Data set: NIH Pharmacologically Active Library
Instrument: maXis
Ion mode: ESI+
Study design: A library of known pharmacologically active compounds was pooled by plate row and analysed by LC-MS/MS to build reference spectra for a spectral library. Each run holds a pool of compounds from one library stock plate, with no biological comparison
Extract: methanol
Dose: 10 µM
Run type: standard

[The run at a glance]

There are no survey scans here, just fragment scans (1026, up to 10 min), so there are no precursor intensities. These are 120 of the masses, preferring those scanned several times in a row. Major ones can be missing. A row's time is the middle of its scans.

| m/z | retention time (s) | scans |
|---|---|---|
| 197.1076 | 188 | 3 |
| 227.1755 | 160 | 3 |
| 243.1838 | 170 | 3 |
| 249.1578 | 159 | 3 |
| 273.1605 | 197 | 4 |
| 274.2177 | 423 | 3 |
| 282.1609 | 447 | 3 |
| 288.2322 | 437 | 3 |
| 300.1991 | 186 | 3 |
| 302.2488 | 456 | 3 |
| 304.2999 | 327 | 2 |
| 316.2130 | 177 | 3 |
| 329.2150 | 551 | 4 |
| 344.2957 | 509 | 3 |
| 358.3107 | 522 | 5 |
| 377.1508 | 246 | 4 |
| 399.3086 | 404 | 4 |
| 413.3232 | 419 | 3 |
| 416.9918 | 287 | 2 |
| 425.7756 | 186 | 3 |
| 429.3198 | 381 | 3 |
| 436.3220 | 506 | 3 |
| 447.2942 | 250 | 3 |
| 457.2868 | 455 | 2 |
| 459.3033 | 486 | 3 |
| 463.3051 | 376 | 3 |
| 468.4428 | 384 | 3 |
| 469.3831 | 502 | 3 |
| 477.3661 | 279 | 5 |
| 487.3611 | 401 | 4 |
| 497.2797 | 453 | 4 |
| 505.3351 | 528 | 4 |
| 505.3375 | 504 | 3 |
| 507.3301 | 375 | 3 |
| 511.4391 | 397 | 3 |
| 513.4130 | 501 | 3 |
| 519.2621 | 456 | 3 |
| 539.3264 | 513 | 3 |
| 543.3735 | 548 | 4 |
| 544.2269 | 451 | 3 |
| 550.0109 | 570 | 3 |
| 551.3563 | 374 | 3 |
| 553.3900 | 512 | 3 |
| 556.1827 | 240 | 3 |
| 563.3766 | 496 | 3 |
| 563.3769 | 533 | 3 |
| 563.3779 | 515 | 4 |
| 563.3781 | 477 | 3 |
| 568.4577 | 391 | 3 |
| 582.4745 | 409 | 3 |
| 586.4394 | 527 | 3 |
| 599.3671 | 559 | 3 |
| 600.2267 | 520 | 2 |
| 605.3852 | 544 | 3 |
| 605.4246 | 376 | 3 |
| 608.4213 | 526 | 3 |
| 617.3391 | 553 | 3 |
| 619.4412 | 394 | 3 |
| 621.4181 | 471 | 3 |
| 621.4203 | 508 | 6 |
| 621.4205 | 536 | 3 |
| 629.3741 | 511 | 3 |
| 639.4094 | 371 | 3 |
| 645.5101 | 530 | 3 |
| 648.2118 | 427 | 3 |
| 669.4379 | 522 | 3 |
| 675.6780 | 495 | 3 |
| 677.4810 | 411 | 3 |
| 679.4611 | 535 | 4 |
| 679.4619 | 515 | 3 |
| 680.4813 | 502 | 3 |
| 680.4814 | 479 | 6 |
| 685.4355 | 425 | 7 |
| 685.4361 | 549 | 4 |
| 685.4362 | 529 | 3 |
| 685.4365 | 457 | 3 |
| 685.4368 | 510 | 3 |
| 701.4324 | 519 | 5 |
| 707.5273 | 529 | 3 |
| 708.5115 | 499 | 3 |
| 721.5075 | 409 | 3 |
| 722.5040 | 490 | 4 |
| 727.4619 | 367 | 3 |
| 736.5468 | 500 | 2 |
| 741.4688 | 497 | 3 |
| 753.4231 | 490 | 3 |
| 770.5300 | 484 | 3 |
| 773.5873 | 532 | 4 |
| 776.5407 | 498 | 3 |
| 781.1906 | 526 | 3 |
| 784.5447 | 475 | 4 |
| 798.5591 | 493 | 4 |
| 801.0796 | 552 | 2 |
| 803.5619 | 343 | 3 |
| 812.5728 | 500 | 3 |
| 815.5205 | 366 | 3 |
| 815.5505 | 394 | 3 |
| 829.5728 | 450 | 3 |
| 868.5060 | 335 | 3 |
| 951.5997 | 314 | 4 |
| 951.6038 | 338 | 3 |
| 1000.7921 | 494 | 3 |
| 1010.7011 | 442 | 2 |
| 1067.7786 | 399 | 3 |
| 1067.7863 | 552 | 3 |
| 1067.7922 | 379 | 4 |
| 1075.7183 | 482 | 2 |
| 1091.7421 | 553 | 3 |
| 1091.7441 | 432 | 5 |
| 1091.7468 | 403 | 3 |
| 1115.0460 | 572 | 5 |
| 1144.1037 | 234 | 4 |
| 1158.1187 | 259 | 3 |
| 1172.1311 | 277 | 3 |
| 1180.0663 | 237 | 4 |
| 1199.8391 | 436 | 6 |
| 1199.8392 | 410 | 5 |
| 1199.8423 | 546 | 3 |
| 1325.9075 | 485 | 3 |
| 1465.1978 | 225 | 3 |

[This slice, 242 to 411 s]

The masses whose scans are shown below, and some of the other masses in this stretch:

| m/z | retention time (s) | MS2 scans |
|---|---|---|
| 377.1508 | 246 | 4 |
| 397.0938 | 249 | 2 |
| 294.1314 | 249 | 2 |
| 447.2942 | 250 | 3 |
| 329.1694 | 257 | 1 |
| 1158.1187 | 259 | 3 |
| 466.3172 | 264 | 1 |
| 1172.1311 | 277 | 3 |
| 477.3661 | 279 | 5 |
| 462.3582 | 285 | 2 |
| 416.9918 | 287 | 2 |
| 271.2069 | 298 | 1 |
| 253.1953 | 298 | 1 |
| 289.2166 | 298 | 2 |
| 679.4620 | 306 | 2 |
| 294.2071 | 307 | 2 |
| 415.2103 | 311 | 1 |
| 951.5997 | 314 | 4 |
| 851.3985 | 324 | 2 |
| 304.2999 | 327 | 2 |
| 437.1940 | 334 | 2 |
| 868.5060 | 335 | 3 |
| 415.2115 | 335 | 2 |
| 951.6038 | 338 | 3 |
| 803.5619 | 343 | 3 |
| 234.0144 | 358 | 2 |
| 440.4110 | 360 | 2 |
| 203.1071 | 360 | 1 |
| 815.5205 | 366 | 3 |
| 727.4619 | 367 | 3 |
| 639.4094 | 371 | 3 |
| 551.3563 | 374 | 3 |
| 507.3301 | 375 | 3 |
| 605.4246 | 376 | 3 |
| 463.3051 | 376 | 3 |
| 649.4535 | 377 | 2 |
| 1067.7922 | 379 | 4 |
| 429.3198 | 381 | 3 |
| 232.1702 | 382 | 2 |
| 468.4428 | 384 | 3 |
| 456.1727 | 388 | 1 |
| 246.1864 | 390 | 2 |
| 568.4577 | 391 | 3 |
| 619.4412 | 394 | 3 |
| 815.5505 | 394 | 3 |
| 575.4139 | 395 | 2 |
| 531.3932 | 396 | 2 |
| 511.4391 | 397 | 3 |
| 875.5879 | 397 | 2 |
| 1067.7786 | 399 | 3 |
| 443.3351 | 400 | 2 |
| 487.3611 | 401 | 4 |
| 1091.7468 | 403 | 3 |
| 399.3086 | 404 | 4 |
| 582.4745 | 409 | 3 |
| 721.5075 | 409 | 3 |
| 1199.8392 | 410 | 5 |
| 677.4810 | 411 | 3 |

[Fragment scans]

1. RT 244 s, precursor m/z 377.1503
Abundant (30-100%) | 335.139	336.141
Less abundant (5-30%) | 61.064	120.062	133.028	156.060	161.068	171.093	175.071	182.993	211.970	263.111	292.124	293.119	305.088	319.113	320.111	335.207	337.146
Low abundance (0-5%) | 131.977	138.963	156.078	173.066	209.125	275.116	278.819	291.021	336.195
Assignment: [M+H]+ of C22H20N2O4, probably CCc1cc2c(=O)c(-c3nc4ccccc4n3C)c(C)oc2cc1OC(C)=O.
Peak assignments: 335.139 = C20H19N2O3+ loss of C2H2O; 305.088 = C18H13N2O3+ loss of C4H8O; 275.116 = C18H15N2O+ loss of C4H6O3; 175.071 = C6H11N2O4+; 171.093 = C11H11N2+; 133.028 = C8H5O2+; 61.064 = C3H9O+
Chance of each structure for C22H20N2O4 [M+H]+: CCc1cc2c(=O)c(-c3nc4ccccc4n3C)c(C)oc2cc1OC(C)=O 0.83; something else 0.17

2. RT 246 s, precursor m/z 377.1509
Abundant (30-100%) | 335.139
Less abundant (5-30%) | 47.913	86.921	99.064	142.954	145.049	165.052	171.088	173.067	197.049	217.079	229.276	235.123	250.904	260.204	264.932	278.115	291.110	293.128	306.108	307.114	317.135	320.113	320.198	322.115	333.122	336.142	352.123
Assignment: [M+H]+ of C22H20N2O4, probably CCc1cc2c(=O)c(-c3nc4ccccc4n3C)c(C)oc2cc1OC(C)=O.
Peak assignments: 335.139 = C20H19N2O3+ loss of C2H2O; 333.122 = C20H17N2O3+ loss of C2H4O; 306.108 = C19H16NO3+ loss of C3H5NO; 293.128 = C18H17N2O2+ loss of C4H4O2; 291.110 = C18H15N2O2+ loss of C4H6O2; 278.115 = C18H16NO2+ loss of C4H5NO2; 235.123 = C16H15N2+ loss of C6H6O4; 165.052 = C9H9O3+; 145.049 = C6H9O4+
Chance of each structure for C22H20N2O4 [M+H]+: CCc1cc2c(=O)c(-c3nc4ccccc4n3C)c(C)oc2cc1OC(C)=O 0.83; something else 0.17

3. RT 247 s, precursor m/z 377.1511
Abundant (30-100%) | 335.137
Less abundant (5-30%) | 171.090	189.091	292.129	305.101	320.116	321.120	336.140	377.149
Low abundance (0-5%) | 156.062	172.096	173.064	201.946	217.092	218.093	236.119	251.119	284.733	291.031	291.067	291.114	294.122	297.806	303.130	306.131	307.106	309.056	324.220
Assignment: [M+H]+ of C22H20N2O4, probably CCc1cc2c(=O)c(-c3nc4ccccc4n3C)c(C)oc2cc1OC(C)=O.
Peak assignments: 377.149 = C22H21N2O4+ precursor; 335.137 = C20H19N2O3+ loss of C2H2O; 307.106 = C18H15N2O3+ loss of C4H6O; 291.114 = C18H15N2O2+ loss of C4H6O2; 189.091 = C12H13O2+ loss of C10H8N2O2; 171.090 = C11H11N2+
Chance of each structure for C22H20N2O4 [M+H]+: CCc1cc2c(=O)c(-c3nc4ccccc4n3C)c(C)oc2cc1OC(C)=O 0.83; something else 0.17

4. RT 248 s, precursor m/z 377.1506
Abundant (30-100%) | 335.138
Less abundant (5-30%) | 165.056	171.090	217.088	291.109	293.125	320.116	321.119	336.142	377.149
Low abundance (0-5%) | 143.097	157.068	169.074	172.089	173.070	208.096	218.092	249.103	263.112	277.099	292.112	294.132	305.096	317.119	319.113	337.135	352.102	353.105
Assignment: Tentatively CCc1cc2c(=O)c(-c3nc4ccccc4n3C)c(C)oc2cc1OC(C)=O or a related isomer (C22H20N2O4, [M+H]+).
Peak assignments: 377.149 = C22H21N2O4+ precursor; 335.138 = C20H19N2O3+ loss of C2H2O; 293.125 = C18H17N2O2+ loss of C4H4O2; 291.109 = C18H15N2O2+ loss of C4H6O2; 171.090 = C11H11N2+; 165.056 = C9H9O3+
Chance of each structure for C22H20N2O4 [M+H]+: CCc1cc2c(=O)c(-c3nc4ccccc4n3C)c(C)oc2cc1OC(C)=O 0.24; something else 0.76

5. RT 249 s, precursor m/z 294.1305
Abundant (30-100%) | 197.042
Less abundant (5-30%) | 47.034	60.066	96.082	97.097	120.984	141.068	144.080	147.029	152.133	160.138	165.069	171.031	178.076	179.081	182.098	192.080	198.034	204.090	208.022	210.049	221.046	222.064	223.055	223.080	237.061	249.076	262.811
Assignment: Tentatively pimethixene, CN1CCC(=C2c3ccccc3Sc3ccccc32)CC1 (C19H19NS, [M+H]+). Likely class: Benzothiazepines.
Peak assignments: 223.055 = C15H11S+ loss of C4H9N; 197.042 = C13H9S+ loss of C6H11N; 192.080 = C14H10N+ loss of C5H10S; 165.069 = C13H9+ loss of C6H11NS; 144.080 = C10H10N+ loss of C9H10S; 141.068 = C11H9+ loss of C8H11NS; 96.082 = C6H10N+ loss of C13H10S
Chance of each structure for C19H19NS [M+H]+: pimethixene, CN1CCC(=C2c3ccccc3Sc3ccccc32)CC1 0.61; 1-methyl-3-(thioxanthen-9-ylidenemethyl)pyrrolidine, CN1CCC(C=C2c3ccccc3Sc3ccccc32)C1 0.03; something else 0.36

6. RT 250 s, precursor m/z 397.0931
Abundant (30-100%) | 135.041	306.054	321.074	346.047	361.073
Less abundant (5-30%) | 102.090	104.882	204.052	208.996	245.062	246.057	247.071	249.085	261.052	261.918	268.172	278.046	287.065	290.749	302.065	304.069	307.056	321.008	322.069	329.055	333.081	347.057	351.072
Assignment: Tentative composition C21H17O8+. Much of the strong signal is not assigned to this ion.

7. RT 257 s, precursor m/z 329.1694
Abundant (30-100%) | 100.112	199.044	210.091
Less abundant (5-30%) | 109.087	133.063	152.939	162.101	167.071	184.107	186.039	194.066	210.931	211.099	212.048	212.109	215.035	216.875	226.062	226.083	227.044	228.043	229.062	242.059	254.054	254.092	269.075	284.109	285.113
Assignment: Tentatively Levomepromazine, COc1ccc2c(c1)N(CC(C)CN(C)C)c1ccccc1S2 (C19H24N2OS, [M+H]+).

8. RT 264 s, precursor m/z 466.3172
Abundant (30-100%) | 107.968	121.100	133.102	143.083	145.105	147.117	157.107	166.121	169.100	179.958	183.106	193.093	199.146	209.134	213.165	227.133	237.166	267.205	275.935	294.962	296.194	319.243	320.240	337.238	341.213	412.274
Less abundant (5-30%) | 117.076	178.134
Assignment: Tentative composition C26H44NO6+.
Peak assignments: 337.238 = C20H33O4+ loss of C6H11NO2; 319.243 = C24H31+; 237.166 = C18H21+; 213.165 = C16H21+; 209.134 = C16H17+; 199.146 = C15H19+; 169.100 = C13H13+; 166.121 = C10H16NO+; 147.117 = C11H15+; 133.102 = C10H13+; 121.100 = C9H13+

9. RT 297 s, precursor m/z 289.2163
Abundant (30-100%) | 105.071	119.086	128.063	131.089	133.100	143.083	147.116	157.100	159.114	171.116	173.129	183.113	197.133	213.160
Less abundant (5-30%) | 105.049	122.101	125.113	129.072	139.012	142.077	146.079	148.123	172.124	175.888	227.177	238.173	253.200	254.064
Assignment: Ion formula C19H29O2+; adduct and structure open. Much of the strong signal is not assigned to this ion.

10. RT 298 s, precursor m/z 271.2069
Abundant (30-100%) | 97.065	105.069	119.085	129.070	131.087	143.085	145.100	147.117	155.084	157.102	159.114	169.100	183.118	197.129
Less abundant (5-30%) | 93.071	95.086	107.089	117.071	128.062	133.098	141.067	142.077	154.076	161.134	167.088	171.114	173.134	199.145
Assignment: Ion formula C19H27O+; adduct and structure open.
Peak assignments: 183.118 = C14H15+ loss of C5H12O; 171.114 = C13H15+ loss of C6H12O; 169.100 = C13H13+ loss of C6H14O; 157.102 = C12H13+ loss of C7H14O; 155.084 = C12H11+ loss of C7H16O; 147.117 = C11H15+ loss of C8H12O; 145.100 = C11H13+ loss of C8H14O; 143.085 = C11H11+ loss of C8H16O; 129.070 = C10H9+ loss of C9H18O; 119.085 = C9H11+ loss of C10H16O; 117.071 = C9H9+ loss of C10H18O; 105.069 = C8H9+ loss of C11H18O; 97.065 = C6H9O+ loss of C13H18; 95.086 = C7H11+ loss of C12H16O; 93.071 = C7H9+ loss of C12H18O

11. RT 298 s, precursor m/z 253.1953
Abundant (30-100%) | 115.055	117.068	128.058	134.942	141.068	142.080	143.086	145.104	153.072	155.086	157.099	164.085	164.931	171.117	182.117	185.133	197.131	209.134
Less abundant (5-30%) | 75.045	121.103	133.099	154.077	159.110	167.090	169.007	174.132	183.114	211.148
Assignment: Tentative composition C19H25+. Much of the strong signal is not assigned to this ion.

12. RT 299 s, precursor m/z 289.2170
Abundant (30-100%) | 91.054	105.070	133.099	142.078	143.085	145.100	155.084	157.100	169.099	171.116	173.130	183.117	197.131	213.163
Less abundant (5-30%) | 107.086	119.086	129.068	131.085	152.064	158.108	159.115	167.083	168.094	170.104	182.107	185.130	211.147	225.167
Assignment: Ion formula C19H29O2+; adduct and structure open.
Peak assignments: 213.163 = C16H21+ loss of C3H8O2; 211.147 = C16H19+; 171.116 = C13H15+ loss of C6H14O2; 159.115 = C12H15+ loss of C7H14O2; 157.100 = C12H13+ loss of C7H16O2; 155.084 = C12H11+; 145.100 = C11H13+ loss of C8H16O2; 143.085 = C11H11+ loss of C8H18O2; 133.099 = C10H13+ loss of C9H16O2; 131.085 = C10H11+ loss of C9H18O2; 129.068 = C10H9+ loss of C9H20O2; 119.086 = C9H11+ loss of C10H18O2; 107.086 = C8H11+ loss of C11H18O2; 105.070 = C8H9+ loss of C11H20O2; 91.054 = C7H7+ loss of C12H22O2
Chance of each structure for C19H28O2 [M+H]+: Dehydroepiandrosterone, CC12CCC3C(CC=C4CC(O)CCC43C)C1CCC2=O 0.07; CC12CCC3C(CC=C4CCC(O)CC43C)C1CCC2=O 0.05; 3beta-Hydroxy-5-androsten-16-one, CC12CCC3C(CC=C4CC(O)CCC43C)C1CC(=O)C2 0.04; something else 0.84

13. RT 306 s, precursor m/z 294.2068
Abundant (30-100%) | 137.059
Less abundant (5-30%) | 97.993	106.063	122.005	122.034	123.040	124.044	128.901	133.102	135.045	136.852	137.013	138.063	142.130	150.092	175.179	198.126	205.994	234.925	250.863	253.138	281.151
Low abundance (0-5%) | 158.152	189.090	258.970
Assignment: Ion formula C17H28NO3+; adduct and structure open.
Peak assignments: 198.126 = C14H16N+; 150.092 = C9H12NO+ loss of C8H16O2; 137.059 = C8H9O2+ loss of C9H19NO; 135.045 = C8H7O2+ loss of C9H21NO; 133.102 = C10H13+ loss of C7H15NO3; 106.063 = C7H8N+ loss of C10H20O3

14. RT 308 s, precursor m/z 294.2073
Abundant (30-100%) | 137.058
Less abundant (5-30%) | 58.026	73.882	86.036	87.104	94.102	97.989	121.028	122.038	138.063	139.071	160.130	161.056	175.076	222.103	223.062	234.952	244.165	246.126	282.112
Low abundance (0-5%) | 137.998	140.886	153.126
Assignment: Ion formula C17H28NO3+; adduct and structure open.
Peak assignments: 137.058 = C8H9O2+ loss of C9H19NO; 121.028 = C7H5O2+ loss of C10H23NO; 97.989 = C3NO3+ loss of C14H28

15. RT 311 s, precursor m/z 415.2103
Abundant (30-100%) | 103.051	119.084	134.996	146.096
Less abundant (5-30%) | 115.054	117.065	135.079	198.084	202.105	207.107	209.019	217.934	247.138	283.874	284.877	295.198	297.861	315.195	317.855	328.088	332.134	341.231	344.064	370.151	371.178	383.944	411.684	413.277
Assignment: Tentative composition C24H31O6+. This scan alone may not settle the call. Much of the strong signal is not assigned to this ion.

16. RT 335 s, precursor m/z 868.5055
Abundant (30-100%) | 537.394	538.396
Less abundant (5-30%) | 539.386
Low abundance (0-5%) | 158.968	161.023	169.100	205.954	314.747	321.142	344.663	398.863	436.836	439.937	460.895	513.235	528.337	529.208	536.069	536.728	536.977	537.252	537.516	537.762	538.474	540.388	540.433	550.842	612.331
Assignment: Tentative composition C45H74NO15+. This scan alone may not settle the call.
Peak assignments: 539.386 = C31H55O7+

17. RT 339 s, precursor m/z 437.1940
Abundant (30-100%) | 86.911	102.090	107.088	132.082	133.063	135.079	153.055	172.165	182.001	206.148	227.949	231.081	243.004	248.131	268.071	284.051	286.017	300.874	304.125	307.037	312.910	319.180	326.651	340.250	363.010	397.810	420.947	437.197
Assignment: Tentative composition C24H30NaO6+. This ion alone may not settle the call. Much of the strong signal is not assigned to this ion.

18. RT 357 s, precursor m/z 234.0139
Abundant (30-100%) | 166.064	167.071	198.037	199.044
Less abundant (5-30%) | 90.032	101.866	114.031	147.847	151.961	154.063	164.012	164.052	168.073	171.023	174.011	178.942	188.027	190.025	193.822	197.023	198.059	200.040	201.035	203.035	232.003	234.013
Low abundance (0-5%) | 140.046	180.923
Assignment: Likely formula C12H8ClNS ([M+H]+, ion C12H9ClNS+).
Peak assignments: 234.013 = C12H9ClNS+ precursor; 198.037 = C12H8NS+ loss of HCl; 188.027 = C11H7ClN+ loss of CH2S; 174.011 = C10H5ClN+ loss of C2H4S; 166.064 = C12H8N+ loss of HClS; 154.063 = C11H8N+ loss of CHClS; 90.032 = C6H4N+ loss of C6H5ClS
Chance of each structure for C12H8ClNS [M+H]+: 2-chloro-10H-phenothiazine, Clc1ccc2c(c1)Nc1ccccc1S2 0.49; 3-Chloro-10H-phenothiazine, Clc1ccc2c(c1)Sc1ccccc1N2 0.14; something else 0.37

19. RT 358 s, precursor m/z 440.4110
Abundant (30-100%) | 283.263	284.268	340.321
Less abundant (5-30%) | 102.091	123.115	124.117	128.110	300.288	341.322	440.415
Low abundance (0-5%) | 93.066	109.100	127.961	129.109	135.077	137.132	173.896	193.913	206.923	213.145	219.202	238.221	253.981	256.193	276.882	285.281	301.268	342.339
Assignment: Likely formula C27H53NO3 ([M+H]+, ion C27H54NO3+).
Peak assignments: 342.339 = C21H44NO2+ loss of C6H10O; 340.321 = C21H42NO2+ loss of C6H12O; 300.288 = C18H38NO2+ loss of C9H16O; 283.263 = C18H35O2+ loss of C9H19NO; 123.115 = C9H15+; 102.091 = C5H12NO+
Chance of each structure for C27H53NO3 [M+H]+: CCCCCCCCCCCCCCCC(=O)OCCN1C(C)(C)CC(O)CC1(C)C (in silico) 0.21; something else 0.79

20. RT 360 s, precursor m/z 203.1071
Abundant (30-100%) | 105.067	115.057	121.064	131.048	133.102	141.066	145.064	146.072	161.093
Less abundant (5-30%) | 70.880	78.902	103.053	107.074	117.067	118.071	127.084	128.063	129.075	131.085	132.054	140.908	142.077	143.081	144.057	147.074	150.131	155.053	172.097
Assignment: Tentative composition C13H15O2+. Much of the strong signal is not assigned to this ion.

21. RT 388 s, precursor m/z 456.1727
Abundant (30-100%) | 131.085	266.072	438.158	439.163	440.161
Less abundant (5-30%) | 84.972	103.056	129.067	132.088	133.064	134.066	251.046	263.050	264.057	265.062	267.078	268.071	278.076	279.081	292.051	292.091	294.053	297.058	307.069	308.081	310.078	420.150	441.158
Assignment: Tentative composition C29H27ClNO2+.
Peak assignments: 438.158 = C29H25ClNO+ loss of H2O; 420.150 = C29H23ClN+ loss of 2 H2O; 308.081 = C19H15ClNO+ loss of C10H12O; 292.091 = C19H15ClN+ loss of C10H12O2; 292.051 = C18H11ClNO+ loss of C11H16O; 279.081 = C21H11O+ loss of C8H16ClNO; 267.078 = C20H11O+ loss of C9H16ClNO; 266.072 = C17H13ClN+ loss of C12H14O2; 264.057 = C17H11ClN+ loss of C12H16O2; 133.064 = C9H9O+; 131.085 = C10H11+; 103.056 = C8H7+

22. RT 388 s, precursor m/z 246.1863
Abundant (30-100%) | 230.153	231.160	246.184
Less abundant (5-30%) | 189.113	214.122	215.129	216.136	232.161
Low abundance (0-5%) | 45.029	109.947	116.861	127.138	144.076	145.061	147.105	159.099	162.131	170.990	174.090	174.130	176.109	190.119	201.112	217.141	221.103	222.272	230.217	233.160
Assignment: Likely formula C16H23NO ([M+H]+, ion C16H24NO+).
Peak assignments: 246.184 = C16H24NO+ precursor; 230.153 = C15H20NO+ loss of CH4; 216.136 = C14H18NO+ loss of C2H6
Chance of each structure for C16H23NO [M+H]+: 5,7-ditert-butyl-2-methyl-1,3-benzoxazole, Cc1nc2cc(C(C)(C)C)cc(C(C)(C)C)c2o1 0.33; 6,8-ditert-butyl-2H-pyrano[2,3-c]pyridine, CC(C)(C)c1cc2c(c(C(C)(C)C)n1)OCC=C2 0.04; something else 0.63

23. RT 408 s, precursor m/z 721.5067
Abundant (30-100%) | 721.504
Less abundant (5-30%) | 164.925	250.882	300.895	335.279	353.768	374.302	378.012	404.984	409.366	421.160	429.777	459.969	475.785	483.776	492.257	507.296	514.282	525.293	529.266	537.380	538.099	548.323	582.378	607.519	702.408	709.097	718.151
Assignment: Tentative composition C44H70N2O4P+. This ion alone may not settle the call.

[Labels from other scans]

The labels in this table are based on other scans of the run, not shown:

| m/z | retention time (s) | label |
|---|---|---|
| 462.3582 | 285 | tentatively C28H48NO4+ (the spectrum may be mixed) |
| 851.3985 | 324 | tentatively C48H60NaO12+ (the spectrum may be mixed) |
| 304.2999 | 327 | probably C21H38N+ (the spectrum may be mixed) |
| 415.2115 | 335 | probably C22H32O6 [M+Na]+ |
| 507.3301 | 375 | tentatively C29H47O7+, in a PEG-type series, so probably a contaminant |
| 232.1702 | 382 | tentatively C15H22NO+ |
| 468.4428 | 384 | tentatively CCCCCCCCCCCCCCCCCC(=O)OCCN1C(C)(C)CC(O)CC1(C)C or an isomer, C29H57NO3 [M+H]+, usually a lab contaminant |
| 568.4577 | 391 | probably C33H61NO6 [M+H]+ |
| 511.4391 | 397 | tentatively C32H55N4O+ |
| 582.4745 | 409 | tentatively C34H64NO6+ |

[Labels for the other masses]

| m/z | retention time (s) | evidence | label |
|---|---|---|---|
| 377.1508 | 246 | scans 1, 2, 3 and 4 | likely CCc1cc2c(=O)c(-c3nc4ccccc4n3C)c(C)oc2cc1OC(C)=O, C22H20N2O4 [M+H]+ |
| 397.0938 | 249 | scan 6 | tentatively C21H17O8+ (the spectrum may be mixed) |
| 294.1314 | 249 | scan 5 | tentatively pimethixene, C19H19NS [M+H]+ |
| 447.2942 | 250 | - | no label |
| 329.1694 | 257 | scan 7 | tentatively Levomepromazine, C19H24N2OS [M+H]+ |
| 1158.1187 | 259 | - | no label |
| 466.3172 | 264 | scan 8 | tentatively C26H44NO6+ |
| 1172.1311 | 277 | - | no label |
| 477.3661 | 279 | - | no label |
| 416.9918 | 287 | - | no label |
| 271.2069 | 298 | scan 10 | C19H27O+ |
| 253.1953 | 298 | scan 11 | tentatively C19H25+ (the spectrum may be mixed) |
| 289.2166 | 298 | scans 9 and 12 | probably C19H29O2+ (the spectrum may be mixed) |
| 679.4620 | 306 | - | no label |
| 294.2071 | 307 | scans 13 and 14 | C17H28NO3+ |
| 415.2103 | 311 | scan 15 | tentatively C24H31O6+ (the spectrum may be mixed) |
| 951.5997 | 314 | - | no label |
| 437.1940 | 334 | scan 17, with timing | tentatively C24H30NaO6+ (the spectrum may be mixed), though it may just be [M+2Na-H]+ of the molecule that gives 415.2115 (C22H32O6) |
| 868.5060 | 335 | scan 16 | tentatively C45H74NO15+ |
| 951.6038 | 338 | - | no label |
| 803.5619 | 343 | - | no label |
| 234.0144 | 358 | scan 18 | probably C12H8ClNS [M+H]+ |
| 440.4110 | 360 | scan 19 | probably C27H53NO3 [M+H]+ |
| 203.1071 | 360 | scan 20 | tentatively C13H15O2+ (the spectrum may be mixed) |
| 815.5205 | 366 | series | probably a PEG-type polymer or detergent, in a series 44.026 Da apart in neutral mass |
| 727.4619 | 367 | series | probably a PEG-type polymer or detergent, in a series 44.026 Da apart in neutral mass |
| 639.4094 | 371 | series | probably a PEG-type polymer or detergent, in a series 44.026 Da apart in neutral mass |
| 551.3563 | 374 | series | probably a PEG-type polymer or detergent, in a series 44.026 Da apart in neutral mass |
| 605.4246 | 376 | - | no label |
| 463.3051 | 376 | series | probably a PEG-type polymer or detergent, in a series 44.026 Da apart in neutral mass |
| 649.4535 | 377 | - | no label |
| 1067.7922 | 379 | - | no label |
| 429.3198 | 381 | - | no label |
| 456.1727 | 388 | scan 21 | tentatively C29H27ClNO2+ |
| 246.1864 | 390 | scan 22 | probably C16H23NO [M+H]+ |
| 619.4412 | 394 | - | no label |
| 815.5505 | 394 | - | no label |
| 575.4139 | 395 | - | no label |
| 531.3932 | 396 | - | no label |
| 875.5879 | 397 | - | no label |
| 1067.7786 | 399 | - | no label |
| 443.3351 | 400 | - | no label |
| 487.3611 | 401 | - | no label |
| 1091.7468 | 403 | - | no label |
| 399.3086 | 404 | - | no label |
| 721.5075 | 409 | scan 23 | tentatively C44H70N2O4P+ |
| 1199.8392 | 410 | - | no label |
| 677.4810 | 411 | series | probably a PEG-type polymer or detergent, in a series 44.026 Da apart in neutral mass |